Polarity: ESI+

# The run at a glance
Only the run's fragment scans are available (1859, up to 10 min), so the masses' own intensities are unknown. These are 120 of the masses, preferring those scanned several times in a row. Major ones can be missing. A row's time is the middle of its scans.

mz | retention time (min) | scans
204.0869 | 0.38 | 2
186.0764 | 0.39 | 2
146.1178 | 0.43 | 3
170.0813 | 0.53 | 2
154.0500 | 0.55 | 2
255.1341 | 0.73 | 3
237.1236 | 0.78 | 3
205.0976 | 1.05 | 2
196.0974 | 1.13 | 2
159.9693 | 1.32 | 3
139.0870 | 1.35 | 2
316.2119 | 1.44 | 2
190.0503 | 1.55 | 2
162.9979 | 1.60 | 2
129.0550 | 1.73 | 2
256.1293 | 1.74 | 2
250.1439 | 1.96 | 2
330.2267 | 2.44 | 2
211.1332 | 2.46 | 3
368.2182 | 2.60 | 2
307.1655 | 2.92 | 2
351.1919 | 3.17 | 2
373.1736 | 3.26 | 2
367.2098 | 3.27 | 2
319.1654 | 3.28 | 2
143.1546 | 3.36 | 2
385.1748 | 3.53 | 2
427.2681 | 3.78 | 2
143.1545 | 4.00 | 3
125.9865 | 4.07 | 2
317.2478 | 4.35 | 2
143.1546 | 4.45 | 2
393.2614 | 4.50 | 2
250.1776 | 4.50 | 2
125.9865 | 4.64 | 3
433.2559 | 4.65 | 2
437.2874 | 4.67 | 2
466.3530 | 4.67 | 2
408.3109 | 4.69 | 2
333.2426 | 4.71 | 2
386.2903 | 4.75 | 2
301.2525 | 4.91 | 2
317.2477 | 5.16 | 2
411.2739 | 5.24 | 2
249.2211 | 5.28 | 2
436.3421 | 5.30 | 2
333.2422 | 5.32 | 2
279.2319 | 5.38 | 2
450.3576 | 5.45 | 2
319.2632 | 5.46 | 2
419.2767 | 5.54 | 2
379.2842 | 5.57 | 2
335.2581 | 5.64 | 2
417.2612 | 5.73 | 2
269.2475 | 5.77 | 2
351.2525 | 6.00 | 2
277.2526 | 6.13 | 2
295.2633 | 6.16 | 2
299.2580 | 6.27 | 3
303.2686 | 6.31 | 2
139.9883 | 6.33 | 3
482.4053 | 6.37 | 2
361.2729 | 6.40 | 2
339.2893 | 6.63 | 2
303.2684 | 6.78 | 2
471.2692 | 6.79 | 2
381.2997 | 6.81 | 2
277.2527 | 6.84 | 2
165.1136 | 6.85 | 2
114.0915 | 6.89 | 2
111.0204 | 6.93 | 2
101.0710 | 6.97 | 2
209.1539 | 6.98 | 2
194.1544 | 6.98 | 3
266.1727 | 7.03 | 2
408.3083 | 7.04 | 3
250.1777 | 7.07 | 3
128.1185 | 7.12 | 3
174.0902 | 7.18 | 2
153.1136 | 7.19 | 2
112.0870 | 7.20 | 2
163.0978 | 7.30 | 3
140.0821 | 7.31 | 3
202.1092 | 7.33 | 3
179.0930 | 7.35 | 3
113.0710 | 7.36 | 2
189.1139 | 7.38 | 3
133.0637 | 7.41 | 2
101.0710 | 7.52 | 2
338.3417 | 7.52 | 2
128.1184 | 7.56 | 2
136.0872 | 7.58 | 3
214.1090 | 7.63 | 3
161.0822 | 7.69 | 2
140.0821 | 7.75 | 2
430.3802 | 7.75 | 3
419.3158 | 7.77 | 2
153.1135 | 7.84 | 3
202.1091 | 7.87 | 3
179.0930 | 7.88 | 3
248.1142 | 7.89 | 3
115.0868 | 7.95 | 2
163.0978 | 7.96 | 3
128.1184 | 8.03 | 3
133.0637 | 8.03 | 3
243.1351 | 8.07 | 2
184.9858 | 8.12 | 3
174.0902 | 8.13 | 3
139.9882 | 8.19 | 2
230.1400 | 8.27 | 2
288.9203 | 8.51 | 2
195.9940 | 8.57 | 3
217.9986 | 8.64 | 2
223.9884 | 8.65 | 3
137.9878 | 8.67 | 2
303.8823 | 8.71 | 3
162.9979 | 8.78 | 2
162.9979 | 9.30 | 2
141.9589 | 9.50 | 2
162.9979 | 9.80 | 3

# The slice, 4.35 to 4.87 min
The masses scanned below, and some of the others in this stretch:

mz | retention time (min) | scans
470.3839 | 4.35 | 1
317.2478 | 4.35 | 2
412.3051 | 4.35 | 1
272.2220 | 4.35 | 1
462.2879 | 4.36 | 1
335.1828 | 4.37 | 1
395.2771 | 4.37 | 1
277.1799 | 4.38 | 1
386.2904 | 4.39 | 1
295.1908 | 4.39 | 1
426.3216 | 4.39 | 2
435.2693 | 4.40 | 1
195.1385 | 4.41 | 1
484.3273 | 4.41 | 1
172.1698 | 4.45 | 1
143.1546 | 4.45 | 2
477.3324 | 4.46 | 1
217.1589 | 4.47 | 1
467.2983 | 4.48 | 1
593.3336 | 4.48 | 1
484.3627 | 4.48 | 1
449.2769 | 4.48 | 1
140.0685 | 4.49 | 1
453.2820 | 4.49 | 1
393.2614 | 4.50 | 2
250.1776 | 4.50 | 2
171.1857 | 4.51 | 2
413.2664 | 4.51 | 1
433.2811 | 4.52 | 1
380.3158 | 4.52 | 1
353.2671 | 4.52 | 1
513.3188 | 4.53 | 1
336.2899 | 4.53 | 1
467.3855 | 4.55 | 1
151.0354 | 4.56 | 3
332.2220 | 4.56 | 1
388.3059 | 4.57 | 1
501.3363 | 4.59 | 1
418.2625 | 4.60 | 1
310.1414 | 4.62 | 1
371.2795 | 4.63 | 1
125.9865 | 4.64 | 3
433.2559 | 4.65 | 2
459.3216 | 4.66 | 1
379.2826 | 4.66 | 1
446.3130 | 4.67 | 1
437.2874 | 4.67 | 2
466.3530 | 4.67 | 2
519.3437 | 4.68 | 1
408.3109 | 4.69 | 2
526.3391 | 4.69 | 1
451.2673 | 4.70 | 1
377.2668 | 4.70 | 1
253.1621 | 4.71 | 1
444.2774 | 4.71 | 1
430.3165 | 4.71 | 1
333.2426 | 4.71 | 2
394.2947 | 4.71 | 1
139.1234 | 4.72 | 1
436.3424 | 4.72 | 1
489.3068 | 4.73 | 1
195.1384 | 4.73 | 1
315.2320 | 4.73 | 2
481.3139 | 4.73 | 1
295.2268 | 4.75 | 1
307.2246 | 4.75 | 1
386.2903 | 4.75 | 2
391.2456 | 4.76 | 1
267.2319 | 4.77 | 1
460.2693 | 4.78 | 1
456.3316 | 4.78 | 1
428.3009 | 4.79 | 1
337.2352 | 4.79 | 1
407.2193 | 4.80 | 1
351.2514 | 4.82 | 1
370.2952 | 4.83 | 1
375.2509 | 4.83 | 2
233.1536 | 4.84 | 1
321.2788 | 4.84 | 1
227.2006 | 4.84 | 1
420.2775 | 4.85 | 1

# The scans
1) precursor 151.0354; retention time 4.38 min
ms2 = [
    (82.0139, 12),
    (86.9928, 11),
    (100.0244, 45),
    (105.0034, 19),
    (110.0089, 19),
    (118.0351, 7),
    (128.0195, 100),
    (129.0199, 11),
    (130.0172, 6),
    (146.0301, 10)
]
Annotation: Reads as magnesium adduct ion (MgC5H7N2O2+). Confidence 0.79.

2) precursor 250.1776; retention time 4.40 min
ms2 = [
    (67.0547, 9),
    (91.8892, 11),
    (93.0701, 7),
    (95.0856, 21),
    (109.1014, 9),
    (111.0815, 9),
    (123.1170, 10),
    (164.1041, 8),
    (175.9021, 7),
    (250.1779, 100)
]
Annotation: Tentatively 13-aminotridec-8-enoic acid, NCCCCC=CCCCCCCC(=O)O or a related isomer (C13H25NO2, [M+Na]+). Another ion of the same compound would help confirm this. Confidence 0.62.
Peaks: 67.0547: C5H7+ (loss of C8H18NNaO2) | 93.0701: C7H9+ | 95.0856: C7H11+ (loss of C6H14NNaO2) | 109.1014: C8H13+ (loss of C5H12NNaO2) | 111.0815: C7H11O+ (loss of C6H14NNaO) | 123.1170: C9H15+ (loss of C4H10NNaO2) | 164.1041: C8H15NNaO+ (loss of C5H10O) | 250.1779: C13H25NNaO2+ precursor

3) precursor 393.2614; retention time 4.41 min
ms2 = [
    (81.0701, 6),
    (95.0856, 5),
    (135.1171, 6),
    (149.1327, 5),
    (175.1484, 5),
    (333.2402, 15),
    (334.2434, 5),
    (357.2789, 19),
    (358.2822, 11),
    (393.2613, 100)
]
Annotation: Likely formula C21H38O5 ([M+Na]+, ion C21H38NaO5+). This scan alone may not settle the call. Confidence 0.91.
Peaks: 81.0701: C6H9+ | 95.0856: C7H11+ | 135.1171: C10H15+ | 149.1327: C11H17+ | 175.1484: C13H19+ | 333.2402: C19H34NaO3+ (loss of C2H4O2) | 393.2613: C21H38NaO5+ precursor
Possible structures for C21H38O5 [M+Na]+ (probability): 5% 1,4r-diacetoxy-2r-hydroxy-n-heptadeca-16-ene, C=CCCCCCCCCCCCC(CC(O)COC(C)=O)OC(C)=O | 3% [(2R,4R)-2-acetyloxy-1-hydroxyheptadec-16-en-4-yl] acetate, C=CCCCCCCCCCCCC(CC(CO)OC(C)=O)OC(C)=O | 92% something else

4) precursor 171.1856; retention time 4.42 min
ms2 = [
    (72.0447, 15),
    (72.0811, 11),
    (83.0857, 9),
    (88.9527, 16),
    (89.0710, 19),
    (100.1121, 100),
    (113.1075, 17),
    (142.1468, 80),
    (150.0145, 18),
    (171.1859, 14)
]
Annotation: Likely formula C10H22N2 ([M+H]+, ion C10H23N2+). Confidence 0.83.
Peaks: 72.0811: C4H10N+ (loss of C6H13N) | 83.0857: C6H11+ (loss of C4H12N2) | 100.1121: C6H14N+ (loss of C4H9N) | 113.1075: C6H13N2+ (loss of C4H10) | 171.1859: C10H23N2+ precursor

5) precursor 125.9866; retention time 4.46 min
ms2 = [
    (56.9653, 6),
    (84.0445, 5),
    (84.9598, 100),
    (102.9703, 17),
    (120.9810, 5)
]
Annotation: Reads as calcium adduct ion (CaC3H4NO2+). Confidence 0.65.

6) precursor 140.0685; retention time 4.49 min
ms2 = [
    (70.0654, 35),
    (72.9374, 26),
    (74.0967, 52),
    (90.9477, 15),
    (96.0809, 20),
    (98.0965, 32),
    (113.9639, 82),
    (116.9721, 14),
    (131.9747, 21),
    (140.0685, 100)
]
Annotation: By mass alone: 70.0654 C4H8N+. Possible markers: 70.0654 (proline immonium).

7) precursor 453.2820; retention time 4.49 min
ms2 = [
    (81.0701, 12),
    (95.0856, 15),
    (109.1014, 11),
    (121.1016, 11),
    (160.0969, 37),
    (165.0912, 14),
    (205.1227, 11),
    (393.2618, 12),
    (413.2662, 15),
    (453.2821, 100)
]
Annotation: Precursor loses C2H4O2 to 393.2618. By mass alone: 165.0912 C10H13O2+, 160.0969 C7H14NO3+, 121.1016 C9H13+, 109.1014 C8H13+, 95.0856 C7H11+, 81.0701 C6H9+.

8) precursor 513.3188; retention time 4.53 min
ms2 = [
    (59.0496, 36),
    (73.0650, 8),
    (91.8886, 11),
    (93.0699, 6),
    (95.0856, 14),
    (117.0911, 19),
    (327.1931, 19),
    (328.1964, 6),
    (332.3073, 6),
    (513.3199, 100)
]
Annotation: Tentative composition C29H46NaO6+. Confidence 0.53.
Peaks: 59.0496: C3H7O+ | 73.0650: C4H9O+ | 93.0699: C7H9+ | 95.0856: C7H11+ | 117.0911: C6H13O2+ | 327.1931: C19H28NaO3+ (loss of C10H18O3) | 332.3073: C23H40O+• | 513.3199: C29H46NaO6+ precursor

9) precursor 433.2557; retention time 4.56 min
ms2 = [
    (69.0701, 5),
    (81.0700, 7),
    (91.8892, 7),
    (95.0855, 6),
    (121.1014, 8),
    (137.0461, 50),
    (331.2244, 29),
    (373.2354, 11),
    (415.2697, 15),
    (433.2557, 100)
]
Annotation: Tentative composition C23H38NaO6+. This scan alone may not settle the call.

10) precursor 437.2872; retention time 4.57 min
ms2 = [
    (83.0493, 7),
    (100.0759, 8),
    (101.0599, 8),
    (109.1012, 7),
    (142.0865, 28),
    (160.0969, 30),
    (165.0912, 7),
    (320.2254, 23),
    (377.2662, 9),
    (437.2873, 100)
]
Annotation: Precursor loses C2H4O2 to 377.2662. By mass alone: 160.0969 C7H14NO3+, 142.0865 C7H12NO2+, 109.1012 C8H13+, 101.0599 C5H9O2+, 100.0759 C5H10NO+, 83.0493 C5H7O+.

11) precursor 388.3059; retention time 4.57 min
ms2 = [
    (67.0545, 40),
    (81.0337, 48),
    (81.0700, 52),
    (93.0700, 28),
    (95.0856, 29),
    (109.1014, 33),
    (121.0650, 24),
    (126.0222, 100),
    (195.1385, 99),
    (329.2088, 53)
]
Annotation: Appears at about the same time as scan 3, and the two masses fit one molecule, C21H38O5, as [M+Na]+ there and [M+NH4]+ here. So this ion is probably C21H42NO5+.
Peaks: 67.0545: C5H7+ | 81.0337: C5H5O+ | 81.0700: C6H9+ | 93.0700: C7H9+ | 95.0856: C7H11+ | 109.1014: C8H13+ | 121.0650: C8H9O+ | 195.1385: C12H19O2+

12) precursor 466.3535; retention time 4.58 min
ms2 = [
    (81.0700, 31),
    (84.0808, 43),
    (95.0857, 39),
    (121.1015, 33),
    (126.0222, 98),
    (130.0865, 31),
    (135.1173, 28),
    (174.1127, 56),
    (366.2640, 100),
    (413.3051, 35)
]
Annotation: Tentative composition C27H48NO5+. Confidence 0.57.
Peaks: 81.0700: C6H9+ | 84.0808: C5H10N+ | 95.0857: C7H11+ | 121.1015: C9H13+ | 130.0865: C6H12NO2+ | 135.1173: C10H15+ | 174.1127: C8H16NO3+ | 366.2640: C21H36NO4+ (loss of C6H12O) | 413.3051: C27H41O3+ (loss of 2 H2O + NH3)

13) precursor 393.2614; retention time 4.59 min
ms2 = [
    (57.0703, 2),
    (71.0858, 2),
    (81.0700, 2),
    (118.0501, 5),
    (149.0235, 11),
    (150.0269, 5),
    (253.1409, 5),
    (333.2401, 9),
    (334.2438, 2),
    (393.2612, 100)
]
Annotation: Likely formula C21H38O5 ([M+Na]+, ion C21H38NaO5+). Confidence 0.90.
Peaks: 57.0703: C4H9+ | 71.0858: C5H11+ | 81.0700: C6H9+ | 253.1409: C12H22NaO4+ (loss of C9H16O) | 333.2401: C19H34NaO3+ (loss of C2H4O2) | 393.2612: C21H38NaO5+ precursor
Possible structures for C21H38O5 [M+Na]+ (probability): 5% 1,4r-diacetoxy-2r-hydroxy-n-heptadeca-16-ene, C=CCCCCCCCCCCCC(CC(O)COC(C)=O)OC(C)=O | 3% [(2R,4R)-2-acetyloxy-1-hydroxyheptadec-16-en-4-yl] acetate, C=CCCCCCCCCCCCC(CC(CO)OC(C)=O)OC(C)=O | 92% something else

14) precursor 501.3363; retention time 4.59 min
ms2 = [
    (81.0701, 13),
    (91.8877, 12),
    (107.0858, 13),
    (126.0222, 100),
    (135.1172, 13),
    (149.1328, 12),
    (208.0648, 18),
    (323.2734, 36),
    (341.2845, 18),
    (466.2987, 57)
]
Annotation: [M+NH4]+ of C26H45NO5S; probably Taurolithocholic acid, CC(CCC(=O)NCCS(=O)(=O)O)C1CCC2C3CCC4CC(O)CCC4(C)C3CCC12C or a near isomer. Confidence 0.90.
Peaks: 81.0701: C6H9+ | 107.0858: C8H11+ | 126.0222: C2H8NO3S+ | 135.1172: C10H15+ | 149.1328: C11H17+ | 208.0648: C7H14NO4S+ | 323.2734: C24H35+ | 341.2845: C24H37O+ | 466.2987: C26H44NO4S+ (loss of H2O + NH3)
Possible structures for C26H45NO5S [M+NH4]+ (probability): 40% Taurolithocholic acid, CC(CCC(=O)NCCS(=O)(=O)O)C1CCC2C3CCC4CC(O)CCC4(C)C3CCC12C | 3% CC(CCC(=O)NCCS(=O)(=O)O)C1CCC2C3CCC4CC(O)CCC4(C)C3CC(C)C12 | 57% something else

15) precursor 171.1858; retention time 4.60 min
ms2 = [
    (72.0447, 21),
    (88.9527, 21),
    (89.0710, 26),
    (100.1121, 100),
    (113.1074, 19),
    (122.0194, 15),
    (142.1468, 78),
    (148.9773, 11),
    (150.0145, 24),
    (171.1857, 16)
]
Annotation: Likely formula C10H22N2 ([M+H]+, ion C10H23N2+). Confidence 0.83.
Peaks: 100.1121: C6H14N+ (loss of C4H9N) | 113.1074: C6H13N2+ (loss of C4H10) | 171.1857: C10H23N2+ precursor

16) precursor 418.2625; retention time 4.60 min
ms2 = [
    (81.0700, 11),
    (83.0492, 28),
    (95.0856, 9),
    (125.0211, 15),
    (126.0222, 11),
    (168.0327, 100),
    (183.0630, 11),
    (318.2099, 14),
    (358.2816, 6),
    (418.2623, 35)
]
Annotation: By mass alone: 95.0856 C7H11+, 83.0492 C5H7O+, 81.0700 C6H9+. Candidate ion formulas, none certain: C21H40NO5S+, score 0.45. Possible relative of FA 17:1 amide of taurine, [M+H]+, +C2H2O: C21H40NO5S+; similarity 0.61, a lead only.

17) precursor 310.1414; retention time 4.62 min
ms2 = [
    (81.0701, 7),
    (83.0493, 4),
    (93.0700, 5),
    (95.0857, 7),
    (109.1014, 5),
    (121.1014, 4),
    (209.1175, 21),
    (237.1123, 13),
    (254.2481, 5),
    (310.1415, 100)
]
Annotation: Tentatively Piperanine, O=C(C=CCCc1ccc2c(c1)OCO2)N1CCCCC1 or a related isomer (C17H21NO3, [M+Na]+). Confidence 0.58. Class: Benzodioxoles. Another ion of the same compound would help confirm this.
Peaks: 81.0701: C6H9+ | 83.0493: C5H7O+ | 93.0700: C7H9+ | 95.0857: C7H11+ | 109.1014: C8H13+ | 121.1014: C9H13+ (loss of C8H8NNaO3) | 209.1175: C12H17O3+ (loss of C5H4NNa) | 237.1123: C14H16NNaO+• | 310.1415: C17H21NNaO3+ precursor

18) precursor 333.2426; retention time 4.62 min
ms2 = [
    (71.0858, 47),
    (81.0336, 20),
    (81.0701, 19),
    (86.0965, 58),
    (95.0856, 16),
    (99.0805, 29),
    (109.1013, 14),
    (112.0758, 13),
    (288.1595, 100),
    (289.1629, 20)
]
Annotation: By mass alone: 112.0758 C6H10NO+, 109.1013 C8H13+, 99.0805 C6H11O+, 95.0856 C7H11+, 86.0965 C5H12N+, 81.0701 C6H9+, 81.0336 C5H5O+, 71.0858 C5H11+. Possible markers: 86.0965 (leucine or isoleucine immonium).

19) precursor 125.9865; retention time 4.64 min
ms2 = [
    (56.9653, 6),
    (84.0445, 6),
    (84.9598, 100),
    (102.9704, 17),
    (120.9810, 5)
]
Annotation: Reads as calcium adduct ion (CaC3H4NO2+). Confidence 0.65.

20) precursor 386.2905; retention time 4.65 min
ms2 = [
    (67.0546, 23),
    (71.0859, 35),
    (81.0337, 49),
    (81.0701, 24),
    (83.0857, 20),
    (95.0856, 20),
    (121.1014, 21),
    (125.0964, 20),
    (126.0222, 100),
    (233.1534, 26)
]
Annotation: Likely formula C21H36O5 ([M+NH4]+, ion C21H40NO5+). Confidence 0.85.
Peaks: 67.0546: C5H7+ | 71.0859: C5H11+ | 81.0337: C5H5O+ | 81.0701: C6H9+ | 83.0857: C6H11+ | 95.0856: C7H11+ | 121.1014: C9H13+ | 125.0964: C8H13O+

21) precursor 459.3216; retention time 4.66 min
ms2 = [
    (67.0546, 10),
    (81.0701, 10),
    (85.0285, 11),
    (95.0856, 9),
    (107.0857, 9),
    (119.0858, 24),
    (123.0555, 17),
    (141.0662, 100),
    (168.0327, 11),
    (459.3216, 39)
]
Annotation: Candidate ion formulas, none certain: C27H43N2O4+, score 0.75. The first would be C27H42N2O4 as [M+H]+. Under C27H43N2O4+: peaks explained: 141.0662 C6H9N2O2+, 123.0555 C6H7N2O+, 119.0858 C9H11+, 107.0857 C8H11+, 95.0856 C7H11+, 85.0285 C4H5O2+, 81.0701 C6H9+, 67.0546 C5H7+.

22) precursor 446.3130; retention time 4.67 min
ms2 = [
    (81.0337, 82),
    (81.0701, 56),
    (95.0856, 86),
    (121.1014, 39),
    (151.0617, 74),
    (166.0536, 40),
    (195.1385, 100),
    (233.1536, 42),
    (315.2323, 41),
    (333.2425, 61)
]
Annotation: By mass alone: 151.0617 C6H7N4O+, 121.1014 C9H13+, 95.0856 C7H11+, 81.0701 C6H9+, 81.0337 C5H5O+. Candidate ion formulas, none certain: C24H40N5O3+, score 0.45.

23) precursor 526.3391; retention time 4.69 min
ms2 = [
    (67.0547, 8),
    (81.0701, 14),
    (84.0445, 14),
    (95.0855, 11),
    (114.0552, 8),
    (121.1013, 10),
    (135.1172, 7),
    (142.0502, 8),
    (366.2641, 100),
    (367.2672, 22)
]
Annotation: By mass alone: 142.0502 C6H8NO3+, 135.1172 C10H15+, 121.1013 C9H13+, 114.0552 C5H8NO2+, 95.0855 C7H11+, 84.0445 C4H6NO+, 81.0701 C6H9+, 67.0547 C5H7+. Candidate ion formulas, none certain: C28H48NO8+, score 0.09.

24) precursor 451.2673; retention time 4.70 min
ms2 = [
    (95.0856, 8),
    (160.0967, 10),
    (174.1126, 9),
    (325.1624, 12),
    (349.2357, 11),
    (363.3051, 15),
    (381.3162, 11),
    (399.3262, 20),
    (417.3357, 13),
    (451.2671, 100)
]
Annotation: Tentative composition C23H40NaO7+. Another ion of the same compound would help confirm this.

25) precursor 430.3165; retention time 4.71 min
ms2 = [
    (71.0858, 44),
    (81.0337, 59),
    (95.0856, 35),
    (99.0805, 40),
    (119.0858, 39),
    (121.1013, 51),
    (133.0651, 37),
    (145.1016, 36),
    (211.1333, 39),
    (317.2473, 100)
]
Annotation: Likely formula C23H40O6 ([M+NH4]+, ion C23H44NO6+). Confidence 0.73.
Peaks: 71.0858: C5H11+ | 81.0337: C5H5O+ | 95.0856: C7H11+ | 99.0805: C6H11O+ | 119.0858: C9H11+ | 121.1013: C9H13+ | 133.0651: C9H9O+ | 145.1016: C11H13+ | 211.1333: C12H19O3+ | 317.2473: C21H33O2+

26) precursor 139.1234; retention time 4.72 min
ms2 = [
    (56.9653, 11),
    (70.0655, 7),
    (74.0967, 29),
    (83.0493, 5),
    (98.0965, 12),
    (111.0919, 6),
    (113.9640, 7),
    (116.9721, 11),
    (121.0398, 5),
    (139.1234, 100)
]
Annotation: Tentative composition C8H15N2+. The call may need more than this one scan. Confidence 0.73.
Peaks: 70.0655: C4H8N+ (loss of C4H7N) | 74.0967: C4H12N+ (loss of C4H3N) | 98.0965: C6H12N+ (loss of C2H3N) | 111.0919: C6H11N2+ (loss of C2H4) | 139.1234: C8H15N2+ precursor

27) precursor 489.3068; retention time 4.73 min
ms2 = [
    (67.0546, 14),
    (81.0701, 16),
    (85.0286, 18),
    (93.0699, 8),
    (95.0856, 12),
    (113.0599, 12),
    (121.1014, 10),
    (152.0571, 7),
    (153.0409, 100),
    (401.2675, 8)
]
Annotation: Tentative composition C26H41N4O5+. Confidence 0.53.
Peaks: 67.0546: C5H7+ | 81.0701: C6H9+ | 85.0286: C4H5O2+ | 93.0699: C7H9+ | 95.0856: C7H11+ | 113.0599: C6H9O2+ | 121.1014: C9H13+ | 153.0409: C5H5N4O2+

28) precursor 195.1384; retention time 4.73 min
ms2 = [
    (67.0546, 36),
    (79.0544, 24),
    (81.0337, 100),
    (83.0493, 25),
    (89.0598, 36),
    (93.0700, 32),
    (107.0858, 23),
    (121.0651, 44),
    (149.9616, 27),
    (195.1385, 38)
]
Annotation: Likely formula C12H18O2 ([M+H]+, ion C12H19O2+). Confidence 0.76.
Peaks: 67.0546: C5H7+ (loss of C7H12O2) | 79.0544: C6H7+ (loss of C6H12O2) | 81.0337: C5H5O+ (loss of C7H14O) | 83.0493: C5H7O+ (loss of C7H12O) | 93.0700: C7H9+ (loss of C5H10O2) | 107.0858: C8H11+ (loss of C4H8O2) | 121.0651: C8H9O+ (loss of C4H10O) | 195.1385: C12H19O2+ precursor

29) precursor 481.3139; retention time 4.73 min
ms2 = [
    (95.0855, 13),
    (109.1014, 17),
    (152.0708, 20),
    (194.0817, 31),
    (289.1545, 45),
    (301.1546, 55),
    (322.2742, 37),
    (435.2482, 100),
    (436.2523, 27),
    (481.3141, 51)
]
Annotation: By mass alone: 152.0708 C8H10NO2+, 109.1014 C8H13+, 95.0855 C7H11+.

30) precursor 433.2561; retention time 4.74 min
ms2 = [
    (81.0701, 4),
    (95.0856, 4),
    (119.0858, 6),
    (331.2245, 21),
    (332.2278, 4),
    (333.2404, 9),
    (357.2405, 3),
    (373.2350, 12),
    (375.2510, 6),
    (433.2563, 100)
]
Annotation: Likely formula C23H38O6 ([M+Na]+, ion C23H38NaO6+). Confidence 0.89.
Peaks: 81.0701: C6H9+ | 95.0856: C7H11+ | 119.0858: C9H11+ | 331.2245: C19H32NaO3+ (loss of C4H6O3) | 333.2404: C19H34NaO3+ (loss of C4H4O3) | 357.2405: C21H34NaO3+ (loss of C2H4O3) | 373.2350: C21H34NaO4+ (loss of C2H4O2) | 375.2510: C21H36NaO4+ (loss of C2H2O2) | 433.2563: C23H38NaO6+ precursor

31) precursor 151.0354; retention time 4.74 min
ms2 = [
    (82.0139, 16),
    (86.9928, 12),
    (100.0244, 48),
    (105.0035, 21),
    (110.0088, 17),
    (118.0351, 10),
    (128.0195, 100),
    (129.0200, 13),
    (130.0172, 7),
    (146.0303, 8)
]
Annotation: Reads as magnesium adduct ion (MgC5H7N2O2+). Confidence 0.79.

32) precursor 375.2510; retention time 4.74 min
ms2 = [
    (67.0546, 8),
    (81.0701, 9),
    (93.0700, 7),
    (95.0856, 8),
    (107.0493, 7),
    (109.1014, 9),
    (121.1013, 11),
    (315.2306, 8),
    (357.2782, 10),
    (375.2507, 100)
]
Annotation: Likely formula C21H36O4 ([M+Na]+, ion C21H36NaO4+). This scan alone may not settle the call. Confidence 0.89.
Peaks: 67.0546: C5H7+ | 81.0701: C6H9+ | 93.0700: C7H9+ | 95.0856: C7H11+ | 107.0493: C7H7O+ | 109.1014: C8H13+ | 121.1013: C9H13+ | 315.2306: C19H32NaO2+ (loss of C2H4O2) | 375.2507: C21H36NaO4+ precursor

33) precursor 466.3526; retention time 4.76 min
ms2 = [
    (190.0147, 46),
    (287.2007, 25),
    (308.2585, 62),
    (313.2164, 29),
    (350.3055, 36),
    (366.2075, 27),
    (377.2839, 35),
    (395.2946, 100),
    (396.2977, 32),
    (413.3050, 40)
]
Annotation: Tentative composition C27H48NO5+. Confidence 0.70. Class: Steroids and steroid derivatives.
Peaks: 308.2585: C19H34NO2+ (loss of C8H14O3) | 350.3055: C22H40NO2+ (loss of C5H8O3) | 377.2839: C27H37O+ | 395.2946: C27H39O2+ | 413.3050: C27H41O3+ (loss of 2 H2O + NH3)

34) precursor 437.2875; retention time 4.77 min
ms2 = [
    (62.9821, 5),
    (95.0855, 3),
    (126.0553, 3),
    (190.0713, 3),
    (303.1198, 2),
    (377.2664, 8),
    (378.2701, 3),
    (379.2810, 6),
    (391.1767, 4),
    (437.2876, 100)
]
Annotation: Precursor loses C2H4O2 to 377.2664. By mass alone: 126.0553 C6H8NO2+, 95.0855 C7H11+.

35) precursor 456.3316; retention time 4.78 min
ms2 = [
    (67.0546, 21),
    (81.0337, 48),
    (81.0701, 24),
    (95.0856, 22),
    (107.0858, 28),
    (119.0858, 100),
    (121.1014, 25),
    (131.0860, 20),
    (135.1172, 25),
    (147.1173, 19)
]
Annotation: Likely formula C25H42O6 ([M+NH4]+, ion C25H46NO6+). Confidence 0.76.
Peaks: 67.0546: C5H7+ | 81.0337: C5H5O+ | 81.0701: C6H9+ | 95.0856: C7H11+ | 107.0858: C8H11+ | 119.0858: C9H11+ | 121.1014: C9H13+ | 131.0860: C10H11+ | 135.1172: C10H15+ | 147.1173: C11H15+

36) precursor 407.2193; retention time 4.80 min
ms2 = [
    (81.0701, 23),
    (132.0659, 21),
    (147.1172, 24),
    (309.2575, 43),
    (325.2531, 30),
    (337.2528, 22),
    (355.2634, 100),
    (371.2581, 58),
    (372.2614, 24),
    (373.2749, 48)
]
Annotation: Comes out with scan 20, and the two masses fit one molecule, C21H36O5, as [M+NH4]+ there and [M+K]+ here. Going by this scan only: Tentative composition C24H32NaO4+. Another ion of the same compound would help confirm this. Much of the strong signal is not assigned to this ion.

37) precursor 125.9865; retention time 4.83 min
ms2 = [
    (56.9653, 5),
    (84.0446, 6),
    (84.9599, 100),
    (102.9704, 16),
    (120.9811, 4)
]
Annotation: Reads as calcium adduct ion (CaC3H4NO2+). Confidence 0.65.

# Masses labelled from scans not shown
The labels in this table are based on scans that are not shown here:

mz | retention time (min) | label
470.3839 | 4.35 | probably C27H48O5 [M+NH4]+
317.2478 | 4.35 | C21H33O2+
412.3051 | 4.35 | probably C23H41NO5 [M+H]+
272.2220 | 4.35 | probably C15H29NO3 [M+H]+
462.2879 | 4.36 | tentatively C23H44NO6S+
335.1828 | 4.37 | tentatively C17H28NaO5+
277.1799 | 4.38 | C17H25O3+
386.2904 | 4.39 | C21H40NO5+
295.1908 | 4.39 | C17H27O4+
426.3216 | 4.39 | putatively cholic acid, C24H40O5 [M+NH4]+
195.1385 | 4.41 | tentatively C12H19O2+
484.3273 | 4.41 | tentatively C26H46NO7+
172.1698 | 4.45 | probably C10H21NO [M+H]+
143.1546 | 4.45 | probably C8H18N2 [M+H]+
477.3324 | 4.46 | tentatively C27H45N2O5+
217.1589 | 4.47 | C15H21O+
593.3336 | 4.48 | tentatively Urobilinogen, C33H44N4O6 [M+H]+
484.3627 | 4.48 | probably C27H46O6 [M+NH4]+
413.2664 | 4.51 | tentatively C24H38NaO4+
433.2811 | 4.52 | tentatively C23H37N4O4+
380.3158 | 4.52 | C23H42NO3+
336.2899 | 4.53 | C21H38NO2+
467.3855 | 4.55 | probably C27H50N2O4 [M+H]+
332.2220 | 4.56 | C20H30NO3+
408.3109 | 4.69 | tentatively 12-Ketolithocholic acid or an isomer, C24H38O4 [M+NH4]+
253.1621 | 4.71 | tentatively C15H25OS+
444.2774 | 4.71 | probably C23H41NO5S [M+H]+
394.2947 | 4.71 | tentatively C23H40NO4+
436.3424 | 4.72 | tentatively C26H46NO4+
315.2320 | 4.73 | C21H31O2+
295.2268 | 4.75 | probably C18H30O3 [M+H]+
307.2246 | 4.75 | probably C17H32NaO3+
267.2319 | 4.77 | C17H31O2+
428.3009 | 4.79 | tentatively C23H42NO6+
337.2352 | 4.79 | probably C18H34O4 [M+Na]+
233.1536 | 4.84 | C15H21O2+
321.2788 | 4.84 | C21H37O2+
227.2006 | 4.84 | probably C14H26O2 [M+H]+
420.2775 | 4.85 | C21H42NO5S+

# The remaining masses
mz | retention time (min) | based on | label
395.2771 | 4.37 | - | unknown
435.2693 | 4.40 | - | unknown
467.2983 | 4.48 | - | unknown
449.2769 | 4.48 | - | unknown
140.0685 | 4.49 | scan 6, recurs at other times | unknown (perhaps background, or a peak's tail)
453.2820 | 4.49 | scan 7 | unknown
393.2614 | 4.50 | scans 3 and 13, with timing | probably [M+Na]+ of the molecule that gives 388.3059 (C21H38O5)
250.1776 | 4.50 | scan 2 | tentatively 13-aminotridec-8-enoic acid or an isomer, C13H25NO2 [M+Na]+
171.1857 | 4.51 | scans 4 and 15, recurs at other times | probably C10H22N2 [M+H]+ (perhaps background, or a peak's tail)
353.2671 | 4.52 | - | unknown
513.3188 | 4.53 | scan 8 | tentatively C29H46NaO6+
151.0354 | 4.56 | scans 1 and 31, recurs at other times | probably a magnesium adduct ion (perhaps background, or a peak's tail)
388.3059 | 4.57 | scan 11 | probably C21H38O5 [M+NH4]+
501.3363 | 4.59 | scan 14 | likely Taurolithocholic acid or an isomer, C26H45NO5S [M+NH4]+
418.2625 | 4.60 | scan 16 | unknown
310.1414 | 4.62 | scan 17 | tentatively Piperanine or an isomer, C17H21NO3 [M+Na]+
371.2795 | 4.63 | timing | probably [M+H]+ of the molecule that gives 388.3059 (C21H38O5)
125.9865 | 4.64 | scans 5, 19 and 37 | probably a calcium adduct ion
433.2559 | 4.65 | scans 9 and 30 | probably C23H38O6 [M+Na]+
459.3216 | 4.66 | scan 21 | unknown
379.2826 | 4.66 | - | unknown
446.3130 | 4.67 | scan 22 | unknown
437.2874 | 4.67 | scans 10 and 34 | unknown
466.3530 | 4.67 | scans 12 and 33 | tentatively C27H48NO5+
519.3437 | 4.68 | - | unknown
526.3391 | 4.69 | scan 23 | unknown
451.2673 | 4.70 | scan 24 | tentatively C23H40NaO7+
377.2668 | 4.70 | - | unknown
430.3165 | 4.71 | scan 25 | probably C23H40O6 [M+NH4]+
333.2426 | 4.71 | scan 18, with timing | probably [M+H-2H2O]+ of the molecule that gives 386.2903 (C21H36O5)
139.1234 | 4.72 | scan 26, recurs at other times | tentatively C8H15N2+ (perhaps background, or a peak's tail)
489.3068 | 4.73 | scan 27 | tentatively C26H41N4O5+
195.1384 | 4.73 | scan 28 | probably C12H18O2 [M+H]+
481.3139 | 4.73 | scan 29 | unknown
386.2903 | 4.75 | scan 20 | probably C21H36O5 [M+NH4]+
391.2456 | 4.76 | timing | probably [M+Na]+ of the molecule that gives 386.2903 (C21H36O5)
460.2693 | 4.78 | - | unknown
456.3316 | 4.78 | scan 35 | probably C25H42O6 [M+NH4]+
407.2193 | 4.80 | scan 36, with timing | tentatively C24H32NaO4+ (the spectrum may be mixed), though it may just be [M+K]+ of the molecule that gives 386.2903 (C21H36O5)
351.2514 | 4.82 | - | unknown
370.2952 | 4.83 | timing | probably [M+NH4]+ of the molecule that gives 375.2509 (C21H36O4)
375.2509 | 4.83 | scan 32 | probably C21H36O4 [M+Na]+

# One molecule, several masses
- At 4.57 min, 3 masses probably come from one molecule, C21H38O5: 388.3059 [M+NH4]+, 371.2795 [M+H]+ and 393.2614 [M+Na]+.
- At 4.75 min, 3 masses probably come from one molecule, C21H36O5: 386.2903 [M+NH4]+, 391.2456 [M+Na]+ and 333.2426 [M+H-2H2O]+.
- At 4.83 min, 2 masses probably come from one molecule, C21H36O4: 375.2509 [M+Na]+ and 370.2952 [M+NH4]+.